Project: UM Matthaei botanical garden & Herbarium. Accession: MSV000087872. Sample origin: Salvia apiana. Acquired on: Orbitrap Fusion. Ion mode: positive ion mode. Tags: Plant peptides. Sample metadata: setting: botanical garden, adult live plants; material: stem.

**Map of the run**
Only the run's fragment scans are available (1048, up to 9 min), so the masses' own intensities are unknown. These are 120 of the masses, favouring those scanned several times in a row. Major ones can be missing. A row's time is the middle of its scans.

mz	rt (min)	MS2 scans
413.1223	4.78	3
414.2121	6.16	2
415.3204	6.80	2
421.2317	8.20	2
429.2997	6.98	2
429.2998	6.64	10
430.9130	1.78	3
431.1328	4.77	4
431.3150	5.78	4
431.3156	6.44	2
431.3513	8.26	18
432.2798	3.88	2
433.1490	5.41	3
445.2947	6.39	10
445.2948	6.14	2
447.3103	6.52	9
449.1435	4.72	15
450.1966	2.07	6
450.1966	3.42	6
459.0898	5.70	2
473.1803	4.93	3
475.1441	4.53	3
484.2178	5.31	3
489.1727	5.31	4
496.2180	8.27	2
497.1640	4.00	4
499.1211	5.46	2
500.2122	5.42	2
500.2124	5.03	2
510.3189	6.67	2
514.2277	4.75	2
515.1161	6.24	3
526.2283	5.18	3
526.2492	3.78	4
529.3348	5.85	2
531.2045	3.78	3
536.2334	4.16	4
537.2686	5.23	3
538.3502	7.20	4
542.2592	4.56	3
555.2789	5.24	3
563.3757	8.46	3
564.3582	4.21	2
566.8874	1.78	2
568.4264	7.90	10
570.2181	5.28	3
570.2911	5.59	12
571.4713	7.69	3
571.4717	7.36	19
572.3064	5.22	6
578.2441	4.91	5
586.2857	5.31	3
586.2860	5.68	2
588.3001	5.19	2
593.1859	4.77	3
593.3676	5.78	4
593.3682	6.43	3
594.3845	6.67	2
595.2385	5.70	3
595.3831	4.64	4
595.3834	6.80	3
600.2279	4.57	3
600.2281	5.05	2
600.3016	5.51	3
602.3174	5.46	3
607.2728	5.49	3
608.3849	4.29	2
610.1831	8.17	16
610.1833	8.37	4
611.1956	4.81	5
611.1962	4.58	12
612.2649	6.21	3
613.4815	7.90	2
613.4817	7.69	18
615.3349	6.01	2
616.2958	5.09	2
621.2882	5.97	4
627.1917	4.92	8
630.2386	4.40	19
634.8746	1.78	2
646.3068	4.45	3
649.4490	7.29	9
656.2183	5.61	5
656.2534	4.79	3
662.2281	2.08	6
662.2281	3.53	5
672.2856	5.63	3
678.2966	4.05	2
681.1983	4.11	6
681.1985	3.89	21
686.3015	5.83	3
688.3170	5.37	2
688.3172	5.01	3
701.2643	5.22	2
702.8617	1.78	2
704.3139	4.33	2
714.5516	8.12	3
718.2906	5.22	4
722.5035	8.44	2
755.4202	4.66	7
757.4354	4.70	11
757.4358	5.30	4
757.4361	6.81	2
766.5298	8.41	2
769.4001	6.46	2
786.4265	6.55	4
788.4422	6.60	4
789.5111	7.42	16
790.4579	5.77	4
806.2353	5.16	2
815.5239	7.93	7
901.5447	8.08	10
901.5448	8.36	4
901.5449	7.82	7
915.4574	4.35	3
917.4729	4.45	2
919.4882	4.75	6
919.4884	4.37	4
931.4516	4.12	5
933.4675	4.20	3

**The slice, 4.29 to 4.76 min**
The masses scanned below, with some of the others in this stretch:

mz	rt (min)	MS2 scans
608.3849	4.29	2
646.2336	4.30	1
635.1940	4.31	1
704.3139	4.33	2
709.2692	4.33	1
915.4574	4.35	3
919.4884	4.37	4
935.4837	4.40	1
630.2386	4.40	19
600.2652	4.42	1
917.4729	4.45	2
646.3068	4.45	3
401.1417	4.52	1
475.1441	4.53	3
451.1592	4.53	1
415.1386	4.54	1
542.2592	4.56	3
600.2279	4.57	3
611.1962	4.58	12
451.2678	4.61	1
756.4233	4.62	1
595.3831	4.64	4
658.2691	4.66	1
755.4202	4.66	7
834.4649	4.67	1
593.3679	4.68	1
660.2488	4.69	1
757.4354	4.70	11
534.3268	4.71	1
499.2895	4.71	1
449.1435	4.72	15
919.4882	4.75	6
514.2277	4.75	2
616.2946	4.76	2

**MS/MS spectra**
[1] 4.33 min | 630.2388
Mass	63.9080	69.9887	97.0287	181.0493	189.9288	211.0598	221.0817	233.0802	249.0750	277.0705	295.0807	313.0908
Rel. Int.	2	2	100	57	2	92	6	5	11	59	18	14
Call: Likely formula C28H36O15 ([M+NH4]+, ion C28H40NO15+). Confidence 1.00. Likely class: Tannins.
Peak formulas, by exact mass:
m/z 97.0287 C5H5O2+
m/z 181.0493 C9H9O4+
m/z 211.0598 C10H11O5+
m/z 221.0817 C12H13O4+
m/z 233.0802 C13H13O4+
m/z 249.0750 C13H13O5+
m/z 277.0705 C14H13O6+
m/z 295.0807 C14H15O7+
m/z 313.0908 C14H17O8+
Ranked candidates for C28H36O15 [M+NH4]+:
COc1cc(C(=O)OCC2(O)COC(OC3C(OCCc4ccc(O)cc4)OC(CO)C(O)C3O)C2O)cc(OC)c1O (24%)
Eryciboside h, COc1cc(C(=O)OCC2(O)COC(OCC3OC(OCCc4ccc(O)cc4)C(O)C(O)C3O)C2O)cc(OC)c1O (19%)
not listed (57%)

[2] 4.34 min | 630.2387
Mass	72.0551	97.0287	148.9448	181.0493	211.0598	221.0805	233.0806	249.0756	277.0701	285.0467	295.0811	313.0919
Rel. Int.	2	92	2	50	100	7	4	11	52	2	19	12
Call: Likely formula C28H36O15 ([M+NH4]+, ion C28H40NO15+). Confidence 1.00.
Peak formulas, by exact mass:
m/z 97.0287 C5H5O2+
m/z 181.0493 C9H9O4+
m/z 211.0598 C10H11O5+
m/z 221.0805 C12H13O4+
m/z 249.0756 C13H13O5+
m/z 277.0701 C14H13O6+
m/z 295.0811 C14H15O7+
m/z 313.0919 C14H17O8+
Ranked candidates for C28H36O15 [M+NH4]+:
COc1cc(C(=O)OCC2(O)COC(OC3C(OCCc4ccc(O)cc4)OC(CO)C(O)C3O)C2O)cc(OC)c1O (24%)
Eryciboside h, COc1cc(C(=O)OCC2(O)COC(OCC3OC(OCCc4ccc(O)cc4)C(O)C(O)C3O)C2O)cc(OC)c1O (19%)
not listed (57%)

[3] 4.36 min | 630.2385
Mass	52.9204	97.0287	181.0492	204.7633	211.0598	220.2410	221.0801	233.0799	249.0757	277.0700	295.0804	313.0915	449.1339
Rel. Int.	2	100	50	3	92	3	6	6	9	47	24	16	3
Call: Likely formula C28H36O15 ([M+NH4]+, ion C28H40NO15+). Confidence 1.00.
Peak formulas, by exact mass:
m/z 97.0287 C5H5O2+
m/z 181.0492 C9H9O4+
m/z 211.0598 C10H11O5+
m/z 221.0801 C12H13O4+
m/z 233.0799 C13H13O4+
m/z 249.0757 C13H13O5+
m/z 277.0700 C14H13O6+
m/z 295.0804 C14H15O7+
m/z 313.0915 C14H17O8+
Ranked candidates for C28H36O15 [M+NH4]+:
COc1cc(C(=O)OCC2(O)COC(OC3C(OCCc4ccc(O)cc4)OC(CO)C(O)C3O)C2O)cc(OC)c1O (24%)
Eryciboside h, COc1cc(C(=O)OCC2(O)COC(OCC3OC(OCCc4ccc(O)cc4)C(O)C(O)C3O)C2O)cc(OC)c1O (19%)
not listed (57%)

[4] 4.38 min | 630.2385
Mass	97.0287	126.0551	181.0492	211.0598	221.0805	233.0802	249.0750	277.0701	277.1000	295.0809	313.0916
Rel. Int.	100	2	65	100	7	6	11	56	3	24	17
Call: Likely formula C28H36O15 ([M+NH4]+, ion C28H40NO15+). Confidence 1.00. Likely class: Tannins.
Peak formulas, by exact mass:
m/z 97.0287 C5H5O2+
m/z 181.0492 C9H9O4+
m/z 211.0598 C10H11O5+
m/z 221.0805 C12H13O4+
m/z 233.0802 C13H13O4+
m/z 249.0750 C13H13O5+
m/z 277.0701 C14H13O6+
m/z 295.0809 C14H15O7+
m/z 313.0916 C14H17O8+
Ranked candidates for C28H36O15 [M+NH4]+:
COc1cc(C(=O)OCC2(O)COC(OC3C(OCCc4ccc(O)cc4)OC(CO)C(O)C3O)C2O)cc(OC)c1O (24%)
Eryciboside h, COc1cc(C(=O)OCC2(O)COC(OCC3OC(OCCc4ccc(O)cc4)C(O)C(O)C3O)C2O)cc(OC)c1O (19%)
not listed (57%)

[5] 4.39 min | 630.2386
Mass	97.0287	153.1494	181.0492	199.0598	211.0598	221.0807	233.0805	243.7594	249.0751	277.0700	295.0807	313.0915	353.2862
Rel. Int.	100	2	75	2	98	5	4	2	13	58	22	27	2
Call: Likely formula C28H36O15 ([M+NH4]+, ion C28H40NO15+). Confidence 1.00. Likely class: Tannins.
Peak formulas, by exact mass:
m/z 97.0287 C5H5O2+
m/z 181.0492 C9H9O4+
m/z 211.0598 C10H11O5+
m/z 221.0807 C12H13O4+
m/z 233.0805 C13H13O4+
m/z 249.0751 C13H13O5+
m/z 277.0700 C14H13O6+
m/z 295.0807 C14H15O7+
m/z 313.0915 C14H17O8+
Ranked candidates for C28H36O15 [M+NH4]+:
COc1cc(C(=O)OCC2(O)COC(OC3C(OCCc4ccc(O)cc4)OC(CO)C(O)C3O)C2O)cc(OC)c1O (24%)
Eryciboside h, COc1cc(C(=O)OCC2(O)COC(OCC3OC(OCCc4ccc(O)cc4)C(O)C(O)C3O)C2O)cc(OC)c1O (19%)
not listed (57%)

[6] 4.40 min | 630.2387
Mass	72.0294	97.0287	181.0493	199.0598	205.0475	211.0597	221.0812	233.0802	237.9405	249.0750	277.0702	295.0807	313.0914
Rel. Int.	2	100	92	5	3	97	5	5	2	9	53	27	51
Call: Likely formula C28H36O15 ([M+NH4]+, ion C28H40NO15+). Confidence 1.00. Likely class: Tannins.
Peak formulas, by exact mass:
m/z 97.0287 C5H5O2+
m/z 181.0493 C9H9O4+
m/z 199.0598 C9H11O5+
m/z 211.0597 C10H11O5+
m/z 221.0812 C12H13O4+
m/z 233.0802 C13H13O4+
m/z 249.0750 C13H13O5+
m/z 277.0702 C14H13O6+
m/z 295.0807 C14H15O7+
m/z 313.0914 C14H17O8+
Ranked candidates for C28H36O15 [M+NH4]+:
COc1cc(C(=O)OCC2(O)COC(OC3C(OCCc4ccc(O)cc4)OC(CO)C(O)C3O)C2O)cc(OC)c1O (24%)
Eryciboside h, COc1cc(C(=O)OCC2(O)COC(OCC3OC(OCCc4ccc(O)cc4)C(O)C(O)C3O)C2O)cc(OC)c1O (19%)
not listed (57%)

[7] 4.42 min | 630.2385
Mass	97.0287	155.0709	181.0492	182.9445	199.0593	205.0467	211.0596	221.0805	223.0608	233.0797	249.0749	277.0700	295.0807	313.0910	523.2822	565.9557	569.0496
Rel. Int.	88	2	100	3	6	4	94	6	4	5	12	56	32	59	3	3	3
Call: Likely formula C28H36O15 ([M+NH4]+, ion C28H40NO15+). Confidence 0.99.
Peak formulas, by exact mass:
m/z 97.0287 C5H5O2+
m/z 181.0492 C9H9O4+
m/z 199.0593 C9H11O5+
m/z 211.0596 C10H11O5+
m/z 221.0805 C12H13O4+
m/z 233.0797 C13H13O4+
m/z 249.0749 C13H13O5+
m/z 277.0700 C14H13O6+
m/z 295.0807 C14H15O7+
m/z 313.0910 C14H17O8+
Ranked candidates for C28H36O15 [M+NH4]+:
COc1cc(C(=O)OCC2(O)COC(OC3C(OCCc4ccc(O)cc4)OC(CO)C(O)C3O)C2O)cc(OC)c1O (24%)
Eryciboside h, COc1cc(C(=O)OCC2(O)COC(OCC3OC(OCCc4ccc(O)cc4)C(O)C(O)C3O)C2O)cc(OC)c1O (19%)
not listed (57%)

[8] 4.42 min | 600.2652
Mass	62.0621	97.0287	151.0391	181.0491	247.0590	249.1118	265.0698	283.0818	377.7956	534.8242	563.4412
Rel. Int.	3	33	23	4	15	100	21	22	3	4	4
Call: Tentatively Lyoniresinol 9'-glucoside, COc1cc(C2c3c(cc(OC)c(O)c3OC)CC(CO)C2COC2OC(CO)C(O)C(O)C2O)cc(OC)c1O or a related isomer (C28H38O13, [M+NH4]+). Confidence 0.53.
Peak formulas, by exact mass:
m/z 97.0287 C5H5O2+
m/z 151.0391 C8H7O3+
m/z 181.0491 C9H9O4+
m/z 247.0590 C13H11O5+
m/z 249.1118 C14H17O4+
m/z 265.0698 C13H13O6+
m/z 283.0818 C13H15O7+
Ranked candidates for C28H38O13 [M+NH4]+:
Lyoniresinol 9'-glucoside, COc1cc(C2c3c(cc(OC)c(O)c3OC)CC(CO)C2COC2OC(CO)C(O)C(O)C2O)cc(OC)c1O (20%)
not listed (80%)

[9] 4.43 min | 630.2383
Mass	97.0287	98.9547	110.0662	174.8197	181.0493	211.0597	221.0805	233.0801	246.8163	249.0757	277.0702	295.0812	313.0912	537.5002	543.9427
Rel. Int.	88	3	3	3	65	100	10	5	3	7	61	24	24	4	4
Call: Likely formula C28H36O15 ([M+NH4]+, ion C28H40NO15+). Confidence 1.00. Likely class: Tannins.
Peak formulas, by exact mass:
m/z 97.0287 C5H5O2+
m/z 181.0493 C9H9O4+
m/z 211.0597 C10H11O5+
m/z 221.0805 C12H13O4+
m/z 233.0801 C13H13O4+
m/z 249.0757 C13H13O5+
m/z 277.0702 C14H13O6+
m/z 295.0812 C14H15O7+
m/z 313.0912 C14H17O8+
Ranked candidates for C28H36O15 [M+NH4]+:
COc1cc(C(=O)OCC2(O)COC(OC3C(OCCc4ccc(O)cc4)OC(CO)C(O)C3O)C2O)cc(OC)c1O (24%)
Eryciboside h, COc1cc(C(=O)OCC2(O)COC(OCC3OC(OCCc4ccc(O)cc4)C(O)C(O)C3O)C2O)cc(OC)c1O (19%)
not listed (57%)

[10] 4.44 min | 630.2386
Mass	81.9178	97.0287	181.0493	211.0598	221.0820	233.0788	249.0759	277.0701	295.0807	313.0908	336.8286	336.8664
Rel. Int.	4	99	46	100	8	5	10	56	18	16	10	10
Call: Likely formula C28H36O15 ([M+NH4]+, ion C28H40NO15+). Confidence 1.00.
Peak formulas, by exact mass:
m/z 97.0287 C5H5O2+
m/z 181.0493 C9H9O4+
m/z 211.0598 C10H11O5+
m/z 249.0759 C13H13O5+
m/z 277.0701 C14H13O6+
m/z 295.0807 C14H15O7+
m/z 313.0908 C14H17O8+
Ranked candidates for C28H36O15 [M+NH4]+:
COc1cc(C(=O)OCC2(O)COC(OC3C(OCCc4ccc(O)cc4)OC(CO)C(O)C3O)C2O)cc(OC)c1O (24%)
Eryciboside h, COc1cc(C(=O)OCC2(O)COC(OCC3OC(OCCc4ccc(O)cc4)C(O)C(O)C3O)C2O)cc(OC)c1O (19%)
not listed (57%)

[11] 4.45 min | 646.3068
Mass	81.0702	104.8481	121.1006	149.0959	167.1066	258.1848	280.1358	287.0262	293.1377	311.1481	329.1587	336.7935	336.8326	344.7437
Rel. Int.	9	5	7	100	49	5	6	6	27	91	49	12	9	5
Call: Likely formula C30H44O14 ([M+NH4]+, ion C30H48NO14+). Confidence 0.96.
Peak formulas, by exact mass:
m/z 81.0702 C6H9+
m/z 121.1006 C9H13+
m/z 149.0959 C10H13O+
m/z 167.1066 C10H15O2+
m/z 258.1848 C17H24NO+
m/z 293.1377 C16H21O5+
m/z 311.1481 C16H23O6+
m/z 329.1587 C16H25O7+

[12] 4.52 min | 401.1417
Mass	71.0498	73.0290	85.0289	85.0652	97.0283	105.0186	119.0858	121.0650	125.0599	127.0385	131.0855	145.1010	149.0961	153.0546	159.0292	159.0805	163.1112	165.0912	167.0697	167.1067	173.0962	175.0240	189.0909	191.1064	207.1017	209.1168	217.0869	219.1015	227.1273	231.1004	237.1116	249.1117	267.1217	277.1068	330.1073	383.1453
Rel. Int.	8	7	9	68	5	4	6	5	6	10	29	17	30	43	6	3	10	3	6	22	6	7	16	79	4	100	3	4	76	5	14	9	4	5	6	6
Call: Small ions: 153.0546 C8H9O3+, 149.0961 C10H13O+, 145.1010 C11H13+, 131.0855 C10H11+, 125.0599 C7H9O2+, 121.0650 C8H9O+, 119.0858 C9H11+, 85.0652 C5H9O+, 85.0289 C4H5O2+, 73.0290 C3H5O2+, 71.0498 C4H7O+. Candidate ion formulas, none certain: C22H25O5S+ 0.27; C16H26NaO10+ 0.25. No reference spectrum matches.

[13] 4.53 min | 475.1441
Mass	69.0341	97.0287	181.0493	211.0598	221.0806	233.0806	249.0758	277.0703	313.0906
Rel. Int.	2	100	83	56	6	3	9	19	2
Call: Composition C20H27O13+; not identified further. Confidence 0.98. Likely class: Tannins.
Peak formulas, by exact mass:
m/z 97.0287 C5H5O2+
m/z 181.0493 C9H9O4+
m/z 211.0598 C10H11O5+
m/z 221.0806 C12H13O4+
m/z 249.0758 C13H13O5+
m/z 277.0703 C14H13O6+

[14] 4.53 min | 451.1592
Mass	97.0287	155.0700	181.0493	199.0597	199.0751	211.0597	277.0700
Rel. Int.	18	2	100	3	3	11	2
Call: Tentative composition C22H27O10+. Confidence 0.70.
Peak formulas, by exact mass:
m/z 97.0287 C5H5O2+
m/z 181.0493 C9H9O4+
m/z 211.0597 C10H11O5+

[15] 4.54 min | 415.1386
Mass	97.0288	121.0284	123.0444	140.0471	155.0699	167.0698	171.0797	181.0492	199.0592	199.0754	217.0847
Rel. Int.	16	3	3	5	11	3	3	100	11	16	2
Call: Tentative composition C22H23O8+. Confidence 0.79.
Peak formulas, by exact mass:
m/z 97.0288 C5H5O2+
m/z 155.0699 C8H11O3+
m/z 181.0492 C9H9O4+
m/z 199.0592 C9H11O5+
m/z 199.0754 C13H11O2+

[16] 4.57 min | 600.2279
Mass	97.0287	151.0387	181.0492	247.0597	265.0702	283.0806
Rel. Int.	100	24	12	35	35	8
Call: Tentatively COc1cc(C(=O)OCC2(O)COC(OC3C(OCCc4ccc(O)cc4)OC(CO)C(O)C3O)C2O)ccc1O or a related isomer (C27H34O14, [M+NH4]+). Confidence 0.52. Likely class: Tannins.
Peak formulas, by exact mass:
m/z 97.0287 C5H5O2+
m/z 151.0387 C8H7O3+
m/z 181.0492 C9H9O4+
m/z 247.0597 C13H11O5+
m/z 265.0702 C13H13O6+
m/z 283.0806 C13H15O7+
Ranked candidates for C27H34O14 [M+NH4]+:
COc1cc(C(=O)OCC2(O)COC(OC3C(OCCc4ccc(O)cc4)OC(CO)C(O)C3O)C2O)ccc1O (34%)
COc1cc(C(=O)OCC2(O)COC(OCC3OC(OCCc4ccc(O)cc4)C(O)C(O)C3O)C2O)ccc1O (in silico) (6%)
not listed (60%)

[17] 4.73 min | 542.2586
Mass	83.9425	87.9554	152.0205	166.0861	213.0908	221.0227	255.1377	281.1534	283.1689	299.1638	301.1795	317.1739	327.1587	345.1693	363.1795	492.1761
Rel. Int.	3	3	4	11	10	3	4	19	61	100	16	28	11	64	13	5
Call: Likely formula C26H36O11 ([M+NH4]+, ion C26H40NO11+). Confidence 0.70.
Peak formulas, by exact mass:
m/z 166.0861 C9H12NO2+
m/z 213.0908 C14H13O2+
m/z 281.1534 C19H21O2+
m/z 283.1689 C19H23O2+
m/z 299.1638 C19H23O3+
m/z 301.1795 C19H25O3+
m/z 317.1739 C19H25O4+
m/z 345.1693 C20H25O5+
m/z 363.1795 C20H27O6+

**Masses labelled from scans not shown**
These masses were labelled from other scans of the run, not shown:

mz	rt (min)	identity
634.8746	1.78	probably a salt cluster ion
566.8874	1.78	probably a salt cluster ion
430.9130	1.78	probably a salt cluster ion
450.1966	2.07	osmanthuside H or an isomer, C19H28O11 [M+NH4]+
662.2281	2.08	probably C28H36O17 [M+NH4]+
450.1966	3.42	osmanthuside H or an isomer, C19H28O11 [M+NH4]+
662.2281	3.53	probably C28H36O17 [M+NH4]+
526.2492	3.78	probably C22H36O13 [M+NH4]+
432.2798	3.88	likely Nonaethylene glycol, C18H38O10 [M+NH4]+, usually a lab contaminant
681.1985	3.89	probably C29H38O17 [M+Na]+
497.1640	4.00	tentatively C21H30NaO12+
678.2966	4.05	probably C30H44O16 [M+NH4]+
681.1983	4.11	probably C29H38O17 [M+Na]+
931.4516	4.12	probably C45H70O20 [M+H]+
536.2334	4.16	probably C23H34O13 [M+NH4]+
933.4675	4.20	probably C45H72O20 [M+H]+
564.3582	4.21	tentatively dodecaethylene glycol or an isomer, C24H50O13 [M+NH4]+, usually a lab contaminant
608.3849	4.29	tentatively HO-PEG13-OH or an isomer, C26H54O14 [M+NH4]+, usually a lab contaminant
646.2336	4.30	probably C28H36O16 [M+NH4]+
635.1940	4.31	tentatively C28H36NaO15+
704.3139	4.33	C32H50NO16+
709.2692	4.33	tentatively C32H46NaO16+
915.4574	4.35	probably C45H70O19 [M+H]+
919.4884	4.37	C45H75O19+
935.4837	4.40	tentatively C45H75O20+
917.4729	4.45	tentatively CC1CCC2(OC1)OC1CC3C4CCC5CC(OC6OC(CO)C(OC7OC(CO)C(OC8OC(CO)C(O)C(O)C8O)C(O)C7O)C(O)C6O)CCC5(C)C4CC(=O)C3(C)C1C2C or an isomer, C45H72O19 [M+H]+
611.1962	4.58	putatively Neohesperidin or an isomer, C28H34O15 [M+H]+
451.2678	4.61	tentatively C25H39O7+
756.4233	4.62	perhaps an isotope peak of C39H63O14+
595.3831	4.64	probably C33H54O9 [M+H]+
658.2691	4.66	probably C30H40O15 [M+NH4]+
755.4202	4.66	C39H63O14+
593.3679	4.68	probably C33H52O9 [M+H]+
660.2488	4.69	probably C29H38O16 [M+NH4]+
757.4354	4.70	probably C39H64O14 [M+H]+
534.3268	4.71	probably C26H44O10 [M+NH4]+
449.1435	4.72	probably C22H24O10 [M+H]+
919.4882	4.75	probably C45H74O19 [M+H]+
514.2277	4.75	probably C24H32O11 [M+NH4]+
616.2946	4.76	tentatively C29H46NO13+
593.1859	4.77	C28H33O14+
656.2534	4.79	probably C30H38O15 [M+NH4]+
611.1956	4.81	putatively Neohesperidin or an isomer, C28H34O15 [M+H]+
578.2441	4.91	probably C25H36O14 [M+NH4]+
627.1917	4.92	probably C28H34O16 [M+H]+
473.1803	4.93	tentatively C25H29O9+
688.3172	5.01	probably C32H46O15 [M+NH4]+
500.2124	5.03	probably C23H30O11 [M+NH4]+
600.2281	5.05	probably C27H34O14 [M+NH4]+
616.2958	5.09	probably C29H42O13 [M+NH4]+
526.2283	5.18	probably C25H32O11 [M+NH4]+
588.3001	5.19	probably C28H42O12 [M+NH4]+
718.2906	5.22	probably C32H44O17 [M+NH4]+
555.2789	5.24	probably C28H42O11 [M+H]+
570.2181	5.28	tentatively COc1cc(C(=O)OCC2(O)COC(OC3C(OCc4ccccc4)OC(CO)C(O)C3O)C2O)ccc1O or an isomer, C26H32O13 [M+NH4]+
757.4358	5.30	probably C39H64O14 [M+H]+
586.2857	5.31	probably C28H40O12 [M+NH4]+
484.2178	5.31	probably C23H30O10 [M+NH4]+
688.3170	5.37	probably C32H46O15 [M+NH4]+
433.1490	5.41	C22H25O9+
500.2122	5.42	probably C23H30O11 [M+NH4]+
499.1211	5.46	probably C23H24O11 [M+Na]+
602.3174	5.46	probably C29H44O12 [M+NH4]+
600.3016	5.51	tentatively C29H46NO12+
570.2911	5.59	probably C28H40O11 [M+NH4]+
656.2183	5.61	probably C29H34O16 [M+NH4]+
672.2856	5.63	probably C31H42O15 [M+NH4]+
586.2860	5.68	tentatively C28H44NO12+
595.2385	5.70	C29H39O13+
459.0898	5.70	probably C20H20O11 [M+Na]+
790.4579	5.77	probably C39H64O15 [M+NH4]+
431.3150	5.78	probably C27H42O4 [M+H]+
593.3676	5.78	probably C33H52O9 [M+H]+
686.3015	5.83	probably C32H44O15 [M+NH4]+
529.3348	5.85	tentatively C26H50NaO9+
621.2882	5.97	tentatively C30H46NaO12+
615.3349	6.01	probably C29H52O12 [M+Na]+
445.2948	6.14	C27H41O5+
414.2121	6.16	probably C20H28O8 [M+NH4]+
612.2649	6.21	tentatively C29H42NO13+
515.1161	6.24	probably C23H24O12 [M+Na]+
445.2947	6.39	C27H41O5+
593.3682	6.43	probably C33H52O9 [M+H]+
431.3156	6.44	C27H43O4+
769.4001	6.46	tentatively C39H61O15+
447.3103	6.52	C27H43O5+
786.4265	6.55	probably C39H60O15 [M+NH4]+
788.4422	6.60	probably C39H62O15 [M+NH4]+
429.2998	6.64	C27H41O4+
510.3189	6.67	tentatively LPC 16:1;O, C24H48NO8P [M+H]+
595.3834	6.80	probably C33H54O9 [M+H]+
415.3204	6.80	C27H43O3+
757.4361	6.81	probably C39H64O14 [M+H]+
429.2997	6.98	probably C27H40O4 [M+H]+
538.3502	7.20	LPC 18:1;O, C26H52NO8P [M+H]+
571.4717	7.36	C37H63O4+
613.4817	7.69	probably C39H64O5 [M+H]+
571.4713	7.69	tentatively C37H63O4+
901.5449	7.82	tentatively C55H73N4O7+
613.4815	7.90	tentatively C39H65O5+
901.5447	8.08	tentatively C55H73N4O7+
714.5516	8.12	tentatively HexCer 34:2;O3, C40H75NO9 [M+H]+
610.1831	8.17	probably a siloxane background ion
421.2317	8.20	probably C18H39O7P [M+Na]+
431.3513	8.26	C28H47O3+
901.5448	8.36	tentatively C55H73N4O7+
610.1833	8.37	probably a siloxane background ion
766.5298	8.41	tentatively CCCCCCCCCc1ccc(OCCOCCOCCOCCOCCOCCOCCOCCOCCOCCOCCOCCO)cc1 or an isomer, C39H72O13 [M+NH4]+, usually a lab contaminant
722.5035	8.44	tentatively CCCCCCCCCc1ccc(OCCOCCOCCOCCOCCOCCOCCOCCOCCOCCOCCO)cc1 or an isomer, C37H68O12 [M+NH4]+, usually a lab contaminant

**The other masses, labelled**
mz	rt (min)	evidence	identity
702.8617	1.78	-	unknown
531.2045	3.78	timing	probably [M+Na]+ of the molecule that gives 526.2492 (C22H36O13)
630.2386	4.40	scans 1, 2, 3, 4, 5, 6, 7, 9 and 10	probably C28H36O15 [M+NH4]+
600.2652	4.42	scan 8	tentatively Lyoniresinol 9'-glucoside or an isomer, C28H38O13 [M+NH4]+
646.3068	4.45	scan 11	probably C30H44O14 [M+NH4]+
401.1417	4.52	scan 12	unknown
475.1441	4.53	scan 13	C20H27O13+
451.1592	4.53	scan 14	tentatively C22H27O10+
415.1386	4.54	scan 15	tentatively C22H23O8+
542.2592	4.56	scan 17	probably C26H36O11 [M+NH4]+
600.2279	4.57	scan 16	tentatively COc1cc(C(=O)OCC2(O)COC(OC3C(OCCc4ccc(O)cc4)OC(CO)C(O)C3O)C2O)ccc1O or an isomer, C27H34O14 [M+NH4]+
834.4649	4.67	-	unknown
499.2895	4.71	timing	probably [M+H-H2O]+ of the molecule that gives 534.3268 (C26H44O10)
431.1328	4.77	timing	probably [M+H-H2O]+ of the molecule that gives 449.1435 (C22H24O10)
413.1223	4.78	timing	probably [M+H-2H2O]+ of the molecule that gives 449.1435 (C22H24O10)
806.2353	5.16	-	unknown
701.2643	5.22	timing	probably [M+H]+ of the molecule that gives 718.2906 (C32H44O17)
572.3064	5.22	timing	probably [M+NH4]+ of the molecule that gives 555.2789 (C28H42O11)
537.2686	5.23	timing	probably [M+H-H2O]+ of the molecule that gives 555.2789 (C28H42O11)
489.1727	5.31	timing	probably [M+Na]+ of the molecule that gives 484.2178 (C23H30O10)
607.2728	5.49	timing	probably [M+Na]+ of the molecule that gives 602.3174 (C29H44O12)
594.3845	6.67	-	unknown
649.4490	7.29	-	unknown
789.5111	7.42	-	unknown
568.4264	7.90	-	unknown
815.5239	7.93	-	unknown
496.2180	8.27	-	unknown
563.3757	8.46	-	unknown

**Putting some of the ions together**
- At 3.78 min, 2 masses probably come from one molecule, C22H36O13: 526.2492 [M+NH4]+ and 531.2045 [M+Na]+.
- At 4.71 min, 2 masses probably come from one molecule, C26H44O10: 534.3268 [M+NH4]+ and 499.2895 [M+H-H2O]+.
- At 4.72 min, 3 masses probably come from one molecule, C22H24O10: 449.1435 [M+H]+, 431.1328 [M+H-H2O]+ and 413.1223 [M+H-2H2O]+.
- At 5.22 min, 2 masses probably come from one molecule, C32H44O17: 718.2906 [M+NH4]+ and 701.2643 [M+H]+.
- At 5.24 min, 3 masses probably come from one molecule, C28H42O11: 555.2789 [M+H]+, 572.3064 [M+NH4]+ and 537.2686 [M+H-H2O]+.
- At 5.31 min, 2 masses probably come from one molecule, C23H30O10: 484.2178 [M+NH4]+ and 489.1727 [M+Na]+.
- At 5.46 min, 2 masses probably come from one molecule, C29H44O12: 602.3174 [M+NH4]+ and 607.2728 [M+Na]+.